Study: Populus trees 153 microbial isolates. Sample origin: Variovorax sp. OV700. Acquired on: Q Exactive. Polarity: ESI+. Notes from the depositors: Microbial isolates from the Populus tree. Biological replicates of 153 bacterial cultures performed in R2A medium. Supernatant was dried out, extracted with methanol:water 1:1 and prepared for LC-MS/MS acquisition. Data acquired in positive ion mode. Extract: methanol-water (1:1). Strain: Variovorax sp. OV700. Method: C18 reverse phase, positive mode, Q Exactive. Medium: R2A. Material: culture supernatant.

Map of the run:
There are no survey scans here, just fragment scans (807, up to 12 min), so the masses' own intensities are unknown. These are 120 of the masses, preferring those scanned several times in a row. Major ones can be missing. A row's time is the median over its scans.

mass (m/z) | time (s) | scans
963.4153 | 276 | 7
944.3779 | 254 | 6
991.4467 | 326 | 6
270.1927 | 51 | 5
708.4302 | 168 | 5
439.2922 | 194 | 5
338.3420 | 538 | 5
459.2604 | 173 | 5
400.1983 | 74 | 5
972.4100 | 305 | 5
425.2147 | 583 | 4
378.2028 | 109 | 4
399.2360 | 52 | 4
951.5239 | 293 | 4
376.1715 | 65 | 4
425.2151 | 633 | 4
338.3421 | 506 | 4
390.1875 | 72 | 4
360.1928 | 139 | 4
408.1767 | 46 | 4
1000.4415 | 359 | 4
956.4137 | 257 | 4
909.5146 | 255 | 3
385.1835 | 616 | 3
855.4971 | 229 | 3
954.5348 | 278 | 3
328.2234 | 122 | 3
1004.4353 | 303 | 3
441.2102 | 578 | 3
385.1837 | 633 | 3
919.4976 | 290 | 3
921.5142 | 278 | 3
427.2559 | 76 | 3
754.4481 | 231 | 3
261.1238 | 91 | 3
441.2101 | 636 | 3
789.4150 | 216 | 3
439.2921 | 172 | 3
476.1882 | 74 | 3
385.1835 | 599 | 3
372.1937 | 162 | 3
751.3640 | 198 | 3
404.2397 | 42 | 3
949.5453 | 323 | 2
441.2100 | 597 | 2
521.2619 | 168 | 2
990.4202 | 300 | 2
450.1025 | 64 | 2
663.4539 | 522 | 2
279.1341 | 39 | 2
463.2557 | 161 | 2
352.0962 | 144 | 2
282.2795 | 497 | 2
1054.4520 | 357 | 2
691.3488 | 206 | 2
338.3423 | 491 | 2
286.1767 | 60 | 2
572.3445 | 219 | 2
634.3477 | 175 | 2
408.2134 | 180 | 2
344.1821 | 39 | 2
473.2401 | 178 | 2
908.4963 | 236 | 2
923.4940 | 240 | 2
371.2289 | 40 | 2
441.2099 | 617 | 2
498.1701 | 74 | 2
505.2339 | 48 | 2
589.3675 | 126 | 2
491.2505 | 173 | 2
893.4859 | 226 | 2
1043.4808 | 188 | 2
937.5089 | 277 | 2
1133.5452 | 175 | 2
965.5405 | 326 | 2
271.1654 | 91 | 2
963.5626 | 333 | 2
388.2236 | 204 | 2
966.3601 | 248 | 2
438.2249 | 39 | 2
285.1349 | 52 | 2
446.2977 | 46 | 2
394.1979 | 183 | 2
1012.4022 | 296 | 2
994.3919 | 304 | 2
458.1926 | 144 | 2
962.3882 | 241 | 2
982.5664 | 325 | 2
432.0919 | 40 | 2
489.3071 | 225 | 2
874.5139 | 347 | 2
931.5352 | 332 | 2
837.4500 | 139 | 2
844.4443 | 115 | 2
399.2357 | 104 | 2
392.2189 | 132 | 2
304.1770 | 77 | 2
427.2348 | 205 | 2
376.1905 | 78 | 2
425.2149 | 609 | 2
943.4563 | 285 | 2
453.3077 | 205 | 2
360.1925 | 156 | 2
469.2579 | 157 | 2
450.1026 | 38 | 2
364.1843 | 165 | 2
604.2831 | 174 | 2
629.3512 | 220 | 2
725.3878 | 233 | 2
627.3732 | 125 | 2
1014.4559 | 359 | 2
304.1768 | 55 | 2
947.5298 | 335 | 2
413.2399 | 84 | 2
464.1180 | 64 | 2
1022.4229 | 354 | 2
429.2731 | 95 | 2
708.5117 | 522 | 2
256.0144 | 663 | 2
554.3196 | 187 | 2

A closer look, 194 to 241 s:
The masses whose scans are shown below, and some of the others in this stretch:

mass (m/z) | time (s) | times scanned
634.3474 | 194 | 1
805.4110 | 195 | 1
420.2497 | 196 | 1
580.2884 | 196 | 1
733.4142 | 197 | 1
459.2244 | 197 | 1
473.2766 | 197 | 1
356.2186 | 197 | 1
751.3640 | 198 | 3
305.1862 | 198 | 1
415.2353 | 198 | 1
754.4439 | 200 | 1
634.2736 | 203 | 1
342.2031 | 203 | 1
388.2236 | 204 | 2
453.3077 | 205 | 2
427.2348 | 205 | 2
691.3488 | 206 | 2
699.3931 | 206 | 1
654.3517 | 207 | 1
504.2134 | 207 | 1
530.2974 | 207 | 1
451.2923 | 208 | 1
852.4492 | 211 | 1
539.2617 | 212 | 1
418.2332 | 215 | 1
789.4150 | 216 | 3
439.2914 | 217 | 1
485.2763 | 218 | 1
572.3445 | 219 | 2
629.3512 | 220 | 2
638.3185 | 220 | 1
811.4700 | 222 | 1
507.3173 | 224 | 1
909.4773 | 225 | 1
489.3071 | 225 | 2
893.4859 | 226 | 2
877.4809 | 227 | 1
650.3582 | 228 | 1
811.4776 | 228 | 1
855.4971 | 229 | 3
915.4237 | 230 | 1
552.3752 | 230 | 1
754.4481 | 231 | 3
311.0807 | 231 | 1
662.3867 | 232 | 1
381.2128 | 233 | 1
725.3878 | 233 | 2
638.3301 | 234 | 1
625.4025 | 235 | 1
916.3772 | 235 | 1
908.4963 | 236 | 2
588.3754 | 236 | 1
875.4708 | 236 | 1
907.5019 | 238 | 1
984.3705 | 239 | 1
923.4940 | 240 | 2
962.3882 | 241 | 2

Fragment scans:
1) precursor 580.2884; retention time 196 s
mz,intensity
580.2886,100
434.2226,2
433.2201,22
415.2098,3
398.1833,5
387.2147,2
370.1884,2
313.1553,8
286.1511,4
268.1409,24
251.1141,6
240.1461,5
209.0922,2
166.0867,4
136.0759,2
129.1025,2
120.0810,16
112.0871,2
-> Ion C29H38N7O6+, likely [M+H]+ of C29H37N7O6; structure open.
Candidates for C29H37N7O6 [M+H]+, with the chance of each:
  N=C(N)NCCCC(NC(=O)C1CCC(=O)N1)C(=O)NC(Cc1ccccc1)C(=O)NC(Cc1ccccc1)C(=O)O (in silico): 24%
  other: 76%
Assigned peaks:
  m/z 112.0871 C5H10N3+
  m/z 136.0759 C8H10NO+
  m/z 166.0867 C9H12NO2+
  m/z 209.0922 C10H13N2O3+
  m/z 240.1461 C10H18N5O2+
  m/z 251.1141 C11H15N4O3+
  m/z 268.1409 C11H18N5O3+
  m/z 286.1511 C11H20N5O4+
  m/z 313.1553 C18H21N2O3+
  m/z 370.1884 C19H24N5O3+
  m/z 387.2147 C19H27N6O3+
  m/z 398.1833 C20H24N5O4+
  m/z 415.2098 C20H27N6O4+
  m/z 433.2201 C20H29N6O5+
  m/z 580.2886 C29H38N7O6+ precursor

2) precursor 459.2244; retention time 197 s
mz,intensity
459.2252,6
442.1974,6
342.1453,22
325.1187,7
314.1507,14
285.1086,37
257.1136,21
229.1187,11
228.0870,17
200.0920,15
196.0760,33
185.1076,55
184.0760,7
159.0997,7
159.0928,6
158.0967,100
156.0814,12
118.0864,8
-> Ion C23H31N4O6+, likely [M+H]+ of C23H30N4O6; structure open.
Assigned peaks:
  m/z 118.0864 C5H12NO2+
  m/z 156.0814 C11H10N+
  m/z 158.0967 C11H12N+
  m/z 159.0928 C10H11N2+
  m/z 184.0760 C12H10NO+
  m/z 185.1076 C12H13N2+
  m/z 196.0760 C13H10NO+
  m/z 200.0920 C9H14NO4+
  m/z 228.0870 C10H14NO5+
  m/z 229.1187 C10H17N2O4+
  m/z 257.1136 C11H17N2O5+
  m/z 285.1086 C12H17N2O6+
  m/z 314.1507 C17H20N3O3+
  m/z 325.1187 C18H17N2O4+
  m/z 342.1453 C18H20N3O4+
  m/z 442.1974 C23H28N3O6+
  m/z 459.2252 C23H31N4O6+ precursor

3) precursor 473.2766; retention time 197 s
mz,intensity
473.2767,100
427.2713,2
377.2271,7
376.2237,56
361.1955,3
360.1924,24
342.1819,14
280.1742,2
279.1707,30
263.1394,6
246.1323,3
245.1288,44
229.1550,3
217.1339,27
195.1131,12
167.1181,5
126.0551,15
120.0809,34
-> Ion C25H37N4O5+, likely [M+H]+ of C25H36N4O5; structure open.
Candidates for C25H36N4O5 [M+H]+, with the chance of each:
  CCC(C)C(NC(=O)C(Cc1ccccc1)NC(=O)C1CCCN1C(=O)C1CCCN1)C(=O)O (in silico): 6%
  CC(C)CC(NC(=O)C(Cc1ccccc1)NC(=O)C1CCCN1C(=O)C1CCCN1)C(=O)O (in silico): 5%
  other: 89%
Assigned peaks:
  m/z 126.0551 C6H8NO2+
  m/z 167.1181 C9H15N2O+
  m/z 195.1131 C10H15N2O2+
  m/z 217.1339 C13H17N2O+
  m/z 229.1550 C11H21N2O3+
  m/z 245.1288 C14H17N2O2+
  m/z 263.1394 C14H19N2O3+
  m/z 279.1707 C15H23N2O3+
  m/z 342.1819 C19H24N3O3+
  m/z 360.1924 C19H26N3O4+
  m/z 376.2237 C20H30N3O4+
  m/z 427.2713 C24H35N4O3+
  m/z 473.2767 C25H37N4O5+ precursor

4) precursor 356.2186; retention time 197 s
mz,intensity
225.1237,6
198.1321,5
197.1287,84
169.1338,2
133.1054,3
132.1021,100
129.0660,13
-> Ion C17H30N3O5+, likely [M+H]+ of C17H29N3O5; structure open.
Assigned peaks:
  m/z 129.0660 C5H9N2O2+
  m/z 132.1021 C6H14NO2+
  m/z 197.1287 C10H17N2O2+
  m/z 225.1237 C11H17N2O3+

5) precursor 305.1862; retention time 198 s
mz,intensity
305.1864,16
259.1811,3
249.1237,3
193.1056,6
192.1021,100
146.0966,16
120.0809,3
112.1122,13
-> Ion C17H25N2O3+, likely [M+H]+ of C17H24N2O3; structure open.
Assigned peaks:
  m/z 112.1122 C7H14N+
  m/z 146.0966 C10H12N+
  m/z 192.1021 C11H14NO2+
  m/z 305.1864 C17H25N2O3+ precursor

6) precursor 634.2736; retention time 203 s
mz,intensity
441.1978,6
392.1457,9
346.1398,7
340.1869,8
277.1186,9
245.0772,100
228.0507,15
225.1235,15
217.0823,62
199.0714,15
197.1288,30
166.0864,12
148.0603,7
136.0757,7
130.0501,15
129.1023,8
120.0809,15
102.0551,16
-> Ion C29H40N5O11+, likely [M+H]+ of C29H39N5O11; structure open.
Assigned peaks:
  m/z 102.0551 C4H8NO2+
  m/z 130.0501 C5H8NO3+
  m/z 136.0757 C8H10NO+
  m/z 148.0603 C5H10NO4+
  m/z 166.0864 C9H12NO2+
  m/z 197.1288 C10H17N2O2+
  m/z 199.0714 C8H11N2O4+
  m/z 217.0823 C8H13N2O5+
  m/z 225.1235 C11H17N2O3+
  m/z 228.0507 C9H10NO6+
  m/z 245.0772 C9H13N2O6+
  m/z 277.1186 C14H17N2O4+
  m/z 340.1869 C16H26N3O5+
  m/z 346.1398 C17H20N3O5+
  m/z 392.1457 C18H22N3O7+
  m/z 441.1978 C19H29N4O8+

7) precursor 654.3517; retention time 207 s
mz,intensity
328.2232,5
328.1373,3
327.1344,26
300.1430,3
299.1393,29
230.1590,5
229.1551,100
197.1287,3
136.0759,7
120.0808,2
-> Composition C34H48N5O8+; not identified further.
Assigned peaks:
  m/z 136.0759 C8H10NO+
  m/z 229.1551 C11H21N2O3+
  m/z 299.1393 C17H19N2O3+
  m/z 327.1344 C18H19N2O4+
  m/z 328.2232 C16H30N3O4+

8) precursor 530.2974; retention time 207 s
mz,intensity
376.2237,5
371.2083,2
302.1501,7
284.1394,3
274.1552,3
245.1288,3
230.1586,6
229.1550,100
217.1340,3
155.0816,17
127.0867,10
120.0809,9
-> Ion C27H40N5O6+, likely [M+H]+ of C27H39N5O6; structure open.
Candidates for C27H39N5O6 [M+H]+, with the chance of each:
  CCC(C)C(NC(=O)C1CCCN1C(=O)C(Cc1ccccc1)NC(=O)C1CCCN1C(=O)CN)C(=O)O: 49%
  CC(C)CC(NC(=O)C1CCCN1C(=O)C(Cc1ccccc1)NC(=O)C1CCCN1C(=O)CN)C(=O)O: 21%
  other: 30%
Assigned peaks:
  m/z 127.0867 C6H11N2O+
  m/z 155.0816 C7H11N2O2+
  m/z 229.1550 C11H21N2O3+
  m/z 302.1501 C16H20N3O3+
  m/z 376.2237 C20H30N3O4+

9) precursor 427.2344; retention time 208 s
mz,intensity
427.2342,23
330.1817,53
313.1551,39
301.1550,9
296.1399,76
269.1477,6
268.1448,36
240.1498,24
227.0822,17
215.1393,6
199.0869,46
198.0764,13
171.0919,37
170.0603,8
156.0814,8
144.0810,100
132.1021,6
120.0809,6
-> Ion C23H31N4O4+, likely [M+H]+ of C23H30N4O4; structure open.
Assigned peaks:
  m/z 132.1021 C6H14NO2+
  m/z 144.0810 C10H10N+
  m/z 156.0814 C11H10N+
  m/z 170.0603 C11H8NO+
  m/z 171.0919 C11H11N2+
  m/z 198.0764 C9H12NO4+
  m/z 199.0869 C12H11N2O+
  m/z 215.1393 C10H19N2O3+
  m/z 227.0822 C13H11N2O2+
  m/z 240.1498 C15H18N3+
  m/z 268.1448 C16H18N3O+
  m/z 296.1399 C17H18N3O2+
  m/z 301.1550 C17H21N2O3+
  m/z 313.1551 C18H21N2O3+
  m/z 330.1817 C18H24N3O3+
  m/z 427.2342 C23H31N4O4+ precursor

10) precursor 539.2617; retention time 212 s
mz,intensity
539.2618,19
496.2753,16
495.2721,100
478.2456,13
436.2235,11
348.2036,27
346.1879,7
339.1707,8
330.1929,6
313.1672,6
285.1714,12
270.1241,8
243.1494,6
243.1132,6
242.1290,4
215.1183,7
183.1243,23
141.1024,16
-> Ion C27H35N6O6+, likely [M+H]+ of C27H34N6O6; structure open.
Assigned peaks:
  m/z 141.1024 C7H13N2O+
  m/z 183.1243 C8H15N4O+
  m/z 215.1183 C13H15N2O+
  m/z 243.1132 C14H15N2O2+
  m/z 243.1494 C15H19N2O+
  m/z 270.1241 C15H16N3O2+
  m/z 285.1714 C16H21N4O+
  m/z 330.1929 C17H24N5O2+
  m/z 339.1707 C20H23N2O3+
  m/z 346.1879 C17H24N5O3+
  m/z 348.2036 C17H26N5O3+
  m/z 436.2235 C25H30N3O4+
  m/z 478.2456 C26H32N5O4+
  m/z 495.2721 C26H35N6O4+
  m/z 539.2618 C27H35N6O6+ precursor

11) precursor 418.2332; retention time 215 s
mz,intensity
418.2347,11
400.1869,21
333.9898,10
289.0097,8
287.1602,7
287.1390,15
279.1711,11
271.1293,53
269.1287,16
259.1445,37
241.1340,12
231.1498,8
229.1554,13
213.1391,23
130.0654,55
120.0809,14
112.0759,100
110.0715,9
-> Ion C22H32N3O5+, likely [M+H]+ of C22H31N3O5; structure open.
Assigned peaks:
  m/z 110.0715 C5H8N3+
  m/z 112.0759 C6H10NO+
  m/z 130.0654 C9H8N+
  m/z 213.1391 C14H17N2+
  m/z 229.1554 C11H21N2O3+
  m/z 231.1498 C14H19N2O+
  m/z 241.1340 C15H17N2O+
  m/z 259.1445 C15H19N2O2+
  m/z 269.1287 C16H17N2O2+
  m/z 271.1293 C12H19N2O5+
  m/z 279.1711 C15H23N2O3+
  m/z 287.1390 C16H19N2O3+
  m/z 287.1602 C13H23N2O5+
  m/z 418.2347 C22H32N3O5+ precursor

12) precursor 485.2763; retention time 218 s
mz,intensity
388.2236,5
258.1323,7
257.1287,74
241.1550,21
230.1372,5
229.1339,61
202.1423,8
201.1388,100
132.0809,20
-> Ion C26H37N4O5+, likely [M+H]+ of C26H36N4O5; structure open.
Assigned peaks:
  m/z 132.0809 C9H10N+
  m/z 201.1388 C13H17N2+
  m/z 229.1339 C14H17N2O+
  m/z 241.1550 C12H21N2O3+
  m/z 257.1287 C15H17N2O2+
  m/z 388.2236 C21H30N3O4+

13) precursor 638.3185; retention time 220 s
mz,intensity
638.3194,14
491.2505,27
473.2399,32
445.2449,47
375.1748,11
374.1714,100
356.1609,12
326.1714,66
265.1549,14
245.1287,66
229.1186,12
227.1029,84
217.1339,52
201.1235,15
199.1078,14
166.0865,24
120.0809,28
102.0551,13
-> Ion C33H44N5O8+, likely [M+H]+ of C33H43N5O8; structure open.
Candidates for C33H43N5O8 [M+H]+, with the chance of each:
  CC(C)C(NC(=O)C(CCC(=O)O)NC(=O)C1CCCN1C(=O)C(N)Cc1ccccc1)C(=O)NC(Cc1ccccc1)C(=O)O (in silico): 22%
  other: 78%
Assigned peaks:
  m/z 102.0551 C4H8NO2+
  m/z 166.0865 C9H12NO2+
  m/z 199.1078 C9H15N2O3+
  m/z 201.1235 C9H17N2O3+
  m/z 217.1339 C13H17N2O+
  m/z 227.1029 C10H15N2O4+
  m/z 229.1186 C10H17N2O4+
  m/z 245.1287 C14H17N2O2+
  m/z 265.1549 C14H21N2O3+
  m/z 326.1714 C15H24N3O5+
  m/z 356.1609 C19H22N3O4+
  m/z 374.1714 C19H24N3O5+
  m/z 445.2449 C23H33N4O5+
  m/z 473.2399 C24H33N4O6+
  m/z 491.2505 C24H35N4O7+
  m/z 638.3194 C33H44N5O8+ precursor

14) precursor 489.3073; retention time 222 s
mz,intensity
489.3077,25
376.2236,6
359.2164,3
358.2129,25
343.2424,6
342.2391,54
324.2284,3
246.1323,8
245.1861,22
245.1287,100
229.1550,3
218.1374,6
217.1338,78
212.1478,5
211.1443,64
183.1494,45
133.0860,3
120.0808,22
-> Ion C26H41N4O5+, likely [M+H]+ of C26H40N4O5; structure open. Likely class: Polypeptides.
Assigned peaks:
  m/z 183.1494 C10H19N2O+
  m/z 211.1443 C11H19N2O2+
  m/z 217.1338 C13H17N2O+
  m/z 245.1287 C14H17N2O2+
  m/z 245.1861 C12H25N2O3+
  m/z 342.2391 C17H32N3O4+
  m/z 358.2129 C20H28N3O3+
  m/z 376.2236 C20H30N3O4+
  m/z 489.3077 C26H41N4O5+ precursor

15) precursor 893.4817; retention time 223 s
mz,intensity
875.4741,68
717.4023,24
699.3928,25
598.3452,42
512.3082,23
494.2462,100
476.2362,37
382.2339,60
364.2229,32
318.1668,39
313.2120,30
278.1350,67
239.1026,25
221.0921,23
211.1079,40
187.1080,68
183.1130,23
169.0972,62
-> Losses from the precursor: H2O to 875.4741. Small ions: 169.0972 C8H13N2O2+.

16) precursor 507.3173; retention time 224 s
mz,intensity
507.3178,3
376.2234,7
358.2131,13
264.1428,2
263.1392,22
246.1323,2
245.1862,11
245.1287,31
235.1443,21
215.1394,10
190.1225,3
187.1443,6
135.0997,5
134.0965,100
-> Ion C26H43N4O6+, likely [M+H]+ of C26H42N4O6; structure open.
Assigned peaks:
  m/z 134.0965 C9H12N+
  m/z 187.1443 C9H19N2O2+
  m/z 215.1394 C10H19N2O3+
  m/z 235.1443 C13H19N2O2+
  m/z 245.1287 C14H17N2O2+
  m/z 245.1862 C12H25N2O3+
  m/z 263.1392 C14H19N2O3+
  m/z 358.2131 C20H28N3O3+
  m/z 376.2234 C20H30N3O4+
  m/z 507.3178 C26H43N4O6+ precursor

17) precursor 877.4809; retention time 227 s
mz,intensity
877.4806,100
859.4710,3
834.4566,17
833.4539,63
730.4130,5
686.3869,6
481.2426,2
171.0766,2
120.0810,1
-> Ion C43H66N8NaO10+, likely [M+Na]+ of C43H66N8O10; structure open.
Assigned peaks:
  m/z 859.4710 C43H64N8NaO9+
  m/z 877.4806 C43H66N8NaO10+ precursor

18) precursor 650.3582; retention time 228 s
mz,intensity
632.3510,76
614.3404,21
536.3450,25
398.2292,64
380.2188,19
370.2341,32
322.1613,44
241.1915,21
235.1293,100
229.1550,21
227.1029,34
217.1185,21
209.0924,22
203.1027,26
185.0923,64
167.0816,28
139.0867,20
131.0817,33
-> Small ions: 167.0816 C8H11N2O2+, 139.0867 C7H11N2O+, 131.0817 C5H11N2O2+.

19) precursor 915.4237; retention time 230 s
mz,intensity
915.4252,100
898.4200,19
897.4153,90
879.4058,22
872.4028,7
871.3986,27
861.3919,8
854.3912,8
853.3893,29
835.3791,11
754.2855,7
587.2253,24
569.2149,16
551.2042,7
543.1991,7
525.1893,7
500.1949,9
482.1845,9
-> Losses from the precursor: H2O to 897.4153.

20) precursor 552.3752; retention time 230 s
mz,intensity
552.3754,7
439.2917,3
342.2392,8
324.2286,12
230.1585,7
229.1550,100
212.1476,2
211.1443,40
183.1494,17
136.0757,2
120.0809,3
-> Ion C28H50N5O6+, likely [M+H]+ of C28H49N5O6; structure open. Likely class: Carboxylic acids and derivatives.
Candidates for C28H49N5O6 [M+H]+, with the chance of each:
  CC(C)CC(N)C(=O)N1CCCC1C(=O)NC(CC(C)C)C(=O)N1CCCC1C(=O)NC(CC(C)C)C(=O)O: 33%
  CCC(C)C(N)C(=O)N1CCCC1C(=O)NC(C(=O)N1CCCC1C(=O)NC(C(=O)O)C(C)CC)C(C)CC (in silico): 10%
  other: 57%
Assigned peaks:
  m/z 183.1494 C10H19N2O+
  m/z 211.1443 C11H19N2O2+
  m/z 229.1550 C11H21N2O3+
  m/z 324.2286 C17H30N3O3+
  m/z 342.2392 C17H32N3O4+
  m/z 552.3754 C28H50N5O6+ precursor

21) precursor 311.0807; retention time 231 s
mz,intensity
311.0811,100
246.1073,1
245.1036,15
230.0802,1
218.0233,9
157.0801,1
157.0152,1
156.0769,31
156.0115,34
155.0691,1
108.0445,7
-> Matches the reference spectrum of Sulfadimethoxine. Formula C12H14N4O4S, ion [M+H]+, structure COc1cc(NS(=O)(=O)c2ccc(N)cc2)nc(OC)n1.
Assigned peaks:
  m/z 108.0445 C6H6NO+
  m/z 156.0115 C6H6NO2S+ from *S(=O)(=O)c1ccc(N)cc1
  m/z 156.0769 C6H10N3O2+ from *Nc1cc(OC)nc(OC)n1
  m/z 218.0233 C6H8N3O4S+ from *S(=O)(=O)Nc1cc(OC)nc(OC)n1
  m/z 245.1036 C12H13N4O2+
  m/z 311.0811 C12H15N4O4S+ precursor

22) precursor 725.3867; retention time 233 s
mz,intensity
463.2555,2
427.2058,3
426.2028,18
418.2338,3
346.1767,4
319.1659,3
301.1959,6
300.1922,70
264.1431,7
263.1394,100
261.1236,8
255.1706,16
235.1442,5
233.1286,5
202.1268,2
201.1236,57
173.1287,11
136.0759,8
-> Ion C37H53N6O9+, likely [M+H]+ of C37H52N6O9; structure open.
Candidates for C37H52N6O9 [M+H]+, with the chance of each:
  CC(C)CC(NC(=O)C(N)CO)C(=O)NC(C(=O)NC(Cc1ccc(O)cc1)C(=O)N1CCCC1C(=O)NC(Cc1ccccc1)C(=O)O)C(C)C (in silico): 10%
  other: 90%
Assigned peaks:
  m/z 136.0759 C8H10NO+
  m/z 173.1287 C8H17N2O2+
  m/z 201.1236 C9H17N2O3+
  m/z 233.1286 C13H17N2O2+
  m/z 235.1442 C13H19N2O2+
  m/z 255.1706 C13H23N2O3+
  m/z 261.1236 C14H17N2O3+
  m/z 263.1394 C14H19N2O3+
  m/z 300.1922 C14H26N3O4+
  m/z 346.1767 C18H24N3O4+
  m/z 426.2028 C23H28N3O5+

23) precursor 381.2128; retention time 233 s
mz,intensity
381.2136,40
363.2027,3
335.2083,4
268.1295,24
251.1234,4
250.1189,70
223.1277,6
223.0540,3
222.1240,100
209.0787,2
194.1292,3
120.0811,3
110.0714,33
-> Ion C18H29N4O5+, likely [M+H]+ of C18H28N4O5; structure open.
Assigned peaks:
  m/z 110.0714 C5H8N3+
  m/z 222.1240 C11H16N3O2+
  m/z 250.1189 C12H16N3O3+
  m/z 268.1295 C12H18N3O4+
  m/z 381.2136 C18H29N4O5+ precursor

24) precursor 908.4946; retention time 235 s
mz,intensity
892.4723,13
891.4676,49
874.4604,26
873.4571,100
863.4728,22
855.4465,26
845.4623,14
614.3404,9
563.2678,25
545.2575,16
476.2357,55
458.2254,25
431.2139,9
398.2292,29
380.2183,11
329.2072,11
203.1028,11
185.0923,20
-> Losses from the precursor: NH3 to 891.4676, H2O + NH3 to 873.4571, CH3NO to 863.4728.

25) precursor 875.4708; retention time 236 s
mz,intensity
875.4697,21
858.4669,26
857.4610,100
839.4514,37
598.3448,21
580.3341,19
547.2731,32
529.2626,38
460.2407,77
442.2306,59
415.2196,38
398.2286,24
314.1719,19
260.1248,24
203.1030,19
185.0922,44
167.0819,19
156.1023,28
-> Losses from the precursor: H2O to 857.4610, 2 H2O to 839.4514. Small ions: 167.0819 C8H11N2O2+, 156.1023 C8H14NO2+.

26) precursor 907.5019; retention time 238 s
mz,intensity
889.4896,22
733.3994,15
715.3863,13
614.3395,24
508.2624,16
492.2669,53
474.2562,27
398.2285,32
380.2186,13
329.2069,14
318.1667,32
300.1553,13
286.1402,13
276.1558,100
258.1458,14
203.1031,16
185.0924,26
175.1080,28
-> Losses from the precursor: H2O to 889.4896.

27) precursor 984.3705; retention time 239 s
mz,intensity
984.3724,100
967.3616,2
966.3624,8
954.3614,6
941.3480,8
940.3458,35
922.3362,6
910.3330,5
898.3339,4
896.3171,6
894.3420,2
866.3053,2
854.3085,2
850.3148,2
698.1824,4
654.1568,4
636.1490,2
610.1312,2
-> Losses from the precursor: H2O to 966.3624, CH2O to 954.3614.

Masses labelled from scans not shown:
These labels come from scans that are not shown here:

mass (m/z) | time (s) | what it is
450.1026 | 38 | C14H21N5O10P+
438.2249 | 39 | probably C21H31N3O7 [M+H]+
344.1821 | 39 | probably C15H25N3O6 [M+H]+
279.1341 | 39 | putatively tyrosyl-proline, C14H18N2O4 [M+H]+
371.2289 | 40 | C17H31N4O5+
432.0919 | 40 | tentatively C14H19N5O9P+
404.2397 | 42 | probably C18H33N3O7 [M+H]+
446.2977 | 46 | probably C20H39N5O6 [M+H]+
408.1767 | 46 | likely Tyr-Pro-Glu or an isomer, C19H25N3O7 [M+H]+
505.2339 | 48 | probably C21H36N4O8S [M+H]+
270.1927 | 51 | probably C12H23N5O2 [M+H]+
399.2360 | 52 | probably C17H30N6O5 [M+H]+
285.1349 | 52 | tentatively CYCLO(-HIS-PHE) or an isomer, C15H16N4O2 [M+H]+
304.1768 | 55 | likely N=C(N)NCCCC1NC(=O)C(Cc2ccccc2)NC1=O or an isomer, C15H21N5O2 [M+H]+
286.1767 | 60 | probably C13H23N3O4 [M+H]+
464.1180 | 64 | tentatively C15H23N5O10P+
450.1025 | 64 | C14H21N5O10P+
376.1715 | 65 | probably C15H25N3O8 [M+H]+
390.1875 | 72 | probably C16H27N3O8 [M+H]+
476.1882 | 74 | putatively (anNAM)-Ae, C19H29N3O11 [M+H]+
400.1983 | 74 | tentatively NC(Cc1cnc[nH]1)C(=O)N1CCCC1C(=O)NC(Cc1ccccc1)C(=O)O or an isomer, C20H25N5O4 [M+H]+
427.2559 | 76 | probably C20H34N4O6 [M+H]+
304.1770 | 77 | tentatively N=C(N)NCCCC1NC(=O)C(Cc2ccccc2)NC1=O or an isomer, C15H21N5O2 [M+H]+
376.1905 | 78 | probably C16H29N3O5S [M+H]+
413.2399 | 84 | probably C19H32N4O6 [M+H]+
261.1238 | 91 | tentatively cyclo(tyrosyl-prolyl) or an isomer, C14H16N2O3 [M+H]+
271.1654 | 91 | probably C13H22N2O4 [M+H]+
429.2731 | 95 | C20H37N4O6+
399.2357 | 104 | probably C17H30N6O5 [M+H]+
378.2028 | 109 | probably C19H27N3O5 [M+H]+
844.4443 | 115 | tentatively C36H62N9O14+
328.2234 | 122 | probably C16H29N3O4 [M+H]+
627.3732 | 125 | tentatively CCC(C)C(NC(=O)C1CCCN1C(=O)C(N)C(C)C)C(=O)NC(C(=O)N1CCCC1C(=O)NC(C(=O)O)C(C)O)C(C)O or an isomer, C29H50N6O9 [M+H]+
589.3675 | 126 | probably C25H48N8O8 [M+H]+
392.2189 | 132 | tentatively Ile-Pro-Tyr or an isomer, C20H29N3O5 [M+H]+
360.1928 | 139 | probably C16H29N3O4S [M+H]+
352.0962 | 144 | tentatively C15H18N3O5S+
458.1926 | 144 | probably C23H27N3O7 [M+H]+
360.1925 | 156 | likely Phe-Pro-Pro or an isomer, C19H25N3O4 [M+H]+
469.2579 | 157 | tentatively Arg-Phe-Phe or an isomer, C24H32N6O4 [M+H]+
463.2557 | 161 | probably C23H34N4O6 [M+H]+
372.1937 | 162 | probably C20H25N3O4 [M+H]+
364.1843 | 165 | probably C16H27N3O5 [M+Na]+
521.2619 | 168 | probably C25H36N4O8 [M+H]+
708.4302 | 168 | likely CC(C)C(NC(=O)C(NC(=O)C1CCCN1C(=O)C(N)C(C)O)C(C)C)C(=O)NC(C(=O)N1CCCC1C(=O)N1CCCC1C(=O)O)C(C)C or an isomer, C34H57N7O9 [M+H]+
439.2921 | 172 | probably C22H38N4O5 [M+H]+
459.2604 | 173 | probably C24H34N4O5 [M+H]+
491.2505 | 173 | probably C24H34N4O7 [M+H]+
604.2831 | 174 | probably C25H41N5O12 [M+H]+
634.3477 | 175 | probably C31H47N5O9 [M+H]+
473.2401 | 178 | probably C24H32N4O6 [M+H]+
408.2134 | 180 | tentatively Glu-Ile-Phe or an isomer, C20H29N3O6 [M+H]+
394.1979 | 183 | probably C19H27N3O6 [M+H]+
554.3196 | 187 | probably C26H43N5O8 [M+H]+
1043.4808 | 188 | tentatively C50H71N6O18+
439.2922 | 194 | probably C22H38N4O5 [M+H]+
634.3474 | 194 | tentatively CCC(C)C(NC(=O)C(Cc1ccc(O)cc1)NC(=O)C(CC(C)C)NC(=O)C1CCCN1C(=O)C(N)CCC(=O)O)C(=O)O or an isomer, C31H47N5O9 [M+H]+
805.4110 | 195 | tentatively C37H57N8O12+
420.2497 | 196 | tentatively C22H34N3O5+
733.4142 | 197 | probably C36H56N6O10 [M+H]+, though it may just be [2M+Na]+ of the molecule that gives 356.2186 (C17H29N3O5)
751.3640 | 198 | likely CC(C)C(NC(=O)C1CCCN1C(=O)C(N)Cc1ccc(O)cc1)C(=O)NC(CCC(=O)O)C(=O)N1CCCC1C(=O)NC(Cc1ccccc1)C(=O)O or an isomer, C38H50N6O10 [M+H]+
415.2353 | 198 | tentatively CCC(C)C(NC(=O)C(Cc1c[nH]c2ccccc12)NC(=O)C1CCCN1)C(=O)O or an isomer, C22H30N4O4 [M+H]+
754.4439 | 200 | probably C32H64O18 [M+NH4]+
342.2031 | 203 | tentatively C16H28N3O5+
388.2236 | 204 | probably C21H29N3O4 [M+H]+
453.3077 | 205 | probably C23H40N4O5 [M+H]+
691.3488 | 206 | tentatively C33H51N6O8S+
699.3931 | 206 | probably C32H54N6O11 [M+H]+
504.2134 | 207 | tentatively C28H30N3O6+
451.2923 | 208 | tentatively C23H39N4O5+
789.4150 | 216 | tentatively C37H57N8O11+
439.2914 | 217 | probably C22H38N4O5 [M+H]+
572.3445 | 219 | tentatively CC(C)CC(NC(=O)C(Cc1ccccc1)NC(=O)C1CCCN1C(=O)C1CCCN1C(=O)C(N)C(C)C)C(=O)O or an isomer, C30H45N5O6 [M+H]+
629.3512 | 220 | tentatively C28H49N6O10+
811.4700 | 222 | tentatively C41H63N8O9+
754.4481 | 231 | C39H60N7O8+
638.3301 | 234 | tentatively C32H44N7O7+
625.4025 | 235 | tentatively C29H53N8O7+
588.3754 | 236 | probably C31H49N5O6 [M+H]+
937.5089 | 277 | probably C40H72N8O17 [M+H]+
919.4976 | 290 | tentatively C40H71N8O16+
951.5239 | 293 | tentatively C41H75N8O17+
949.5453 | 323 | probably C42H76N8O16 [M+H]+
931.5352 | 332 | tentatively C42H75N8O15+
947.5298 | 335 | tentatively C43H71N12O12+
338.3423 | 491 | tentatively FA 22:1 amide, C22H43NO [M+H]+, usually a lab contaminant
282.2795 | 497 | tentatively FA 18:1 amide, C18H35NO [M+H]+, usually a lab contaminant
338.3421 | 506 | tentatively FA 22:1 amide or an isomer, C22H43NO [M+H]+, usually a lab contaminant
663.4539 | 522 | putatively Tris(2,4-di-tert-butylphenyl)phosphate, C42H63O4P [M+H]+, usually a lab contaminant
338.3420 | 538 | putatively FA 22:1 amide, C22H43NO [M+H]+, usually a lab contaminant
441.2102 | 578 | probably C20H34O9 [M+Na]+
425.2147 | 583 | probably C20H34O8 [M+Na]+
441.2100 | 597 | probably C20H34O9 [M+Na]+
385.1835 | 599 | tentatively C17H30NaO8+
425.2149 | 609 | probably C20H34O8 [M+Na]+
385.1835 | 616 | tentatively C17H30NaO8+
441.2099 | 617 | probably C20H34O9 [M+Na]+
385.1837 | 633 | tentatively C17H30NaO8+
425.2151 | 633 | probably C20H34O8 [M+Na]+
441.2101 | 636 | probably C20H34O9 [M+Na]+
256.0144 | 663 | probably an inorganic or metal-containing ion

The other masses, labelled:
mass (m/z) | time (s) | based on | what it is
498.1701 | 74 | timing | probably [M+Na]+ of the molecule that gives 476.1882 (putatively (anNAM)-Ae)
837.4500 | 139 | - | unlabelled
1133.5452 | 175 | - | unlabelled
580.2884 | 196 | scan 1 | probably C29H37N7O6 [M+H]+
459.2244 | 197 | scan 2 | probably C23H30N4O6 [M+H]+
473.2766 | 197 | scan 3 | probably C25H36N4O5 [M+H]+
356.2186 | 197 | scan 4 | probably C17H29N3O5 [M+H]+
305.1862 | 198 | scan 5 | probably C17H24N2O3 [M+H]+
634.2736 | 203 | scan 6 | probably C29H39N5O11 [M+H]+
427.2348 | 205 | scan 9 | probably C23H30N4O4 [M+H]+
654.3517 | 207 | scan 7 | C34H48N5O8+
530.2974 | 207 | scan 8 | probably C27H39N5O6 [M+H]+
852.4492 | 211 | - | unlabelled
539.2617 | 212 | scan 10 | probably C27H34N6O6 [M+H]+
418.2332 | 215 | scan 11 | probably C22H31N3O5 [M+H]+
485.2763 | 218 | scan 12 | probably C26H36N4O5 [M+H]+
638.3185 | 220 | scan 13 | probably C33H43N5O8 [M+H]+
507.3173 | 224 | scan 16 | probably C26H42N4O6 [M+H]+
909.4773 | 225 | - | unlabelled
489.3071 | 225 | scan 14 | probably C26H40N4O5 [M+H]+
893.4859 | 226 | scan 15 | unlabelled
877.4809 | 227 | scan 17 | probably C43H66N8O10 [M+Na]+
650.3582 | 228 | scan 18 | unlabelled
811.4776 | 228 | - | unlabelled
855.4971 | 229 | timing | probably [M+H]+ of the molecule that gives 877.4809 (C43H66N8O10)
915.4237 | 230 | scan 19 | unlabelled
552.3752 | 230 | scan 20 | probably C28H49N5O6 [M+H]+
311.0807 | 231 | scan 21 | putatively Sulfadimethoxine, C12H14N4O4S [M+H]+, often an added standard
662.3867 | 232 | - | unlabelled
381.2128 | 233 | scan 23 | probably C18H28N4O5 [M+H]+
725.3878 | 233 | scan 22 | probably C37H52N6O9 [M+H]+
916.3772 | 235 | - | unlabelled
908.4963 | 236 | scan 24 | unlabelled
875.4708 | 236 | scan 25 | unlabelled
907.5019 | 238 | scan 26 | unlabelled
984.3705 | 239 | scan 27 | unlabelled
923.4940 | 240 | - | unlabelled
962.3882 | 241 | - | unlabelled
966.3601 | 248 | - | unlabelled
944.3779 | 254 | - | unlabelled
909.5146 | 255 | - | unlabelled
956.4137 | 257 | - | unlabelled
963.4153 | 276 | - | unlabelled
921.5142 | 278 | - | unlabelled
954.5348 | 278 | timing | probably [M+NH4]+ of the molecule that gives 937.5089 (C40H72N8O17)
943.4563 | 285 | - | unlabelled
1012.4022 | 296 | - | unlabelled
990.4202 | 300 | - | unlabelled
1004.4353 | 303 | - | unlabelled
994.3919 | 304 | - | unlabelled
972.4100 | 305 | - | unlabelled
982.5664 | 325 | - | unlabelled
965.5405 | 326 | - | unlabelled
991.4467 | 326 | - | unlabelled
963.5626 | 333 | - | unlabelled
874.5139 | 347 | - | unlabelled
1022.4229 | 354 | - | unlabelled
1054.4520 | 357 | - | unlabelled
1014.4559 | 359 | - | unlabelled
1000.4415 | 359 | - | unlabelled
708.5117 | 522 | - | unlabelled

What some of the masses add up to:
- At 74 s, 2 masses probably come from one molecule, putatively (anNAM)-Ae (C19H29N3O11): 476.1882 [M+H]+ and 498.1701 [M+Na]+.
- At 227 s, 2 masses probably come from one molecule, C43H66N8O10: 877.4809 [M+Na]+ and 855.4971 [M+H]+.
- At 277 s, 2 masses probably come from one molecule, C40H72N8O17: 937.5089 [M+H]+ and 954.5348 [M+NH4]+.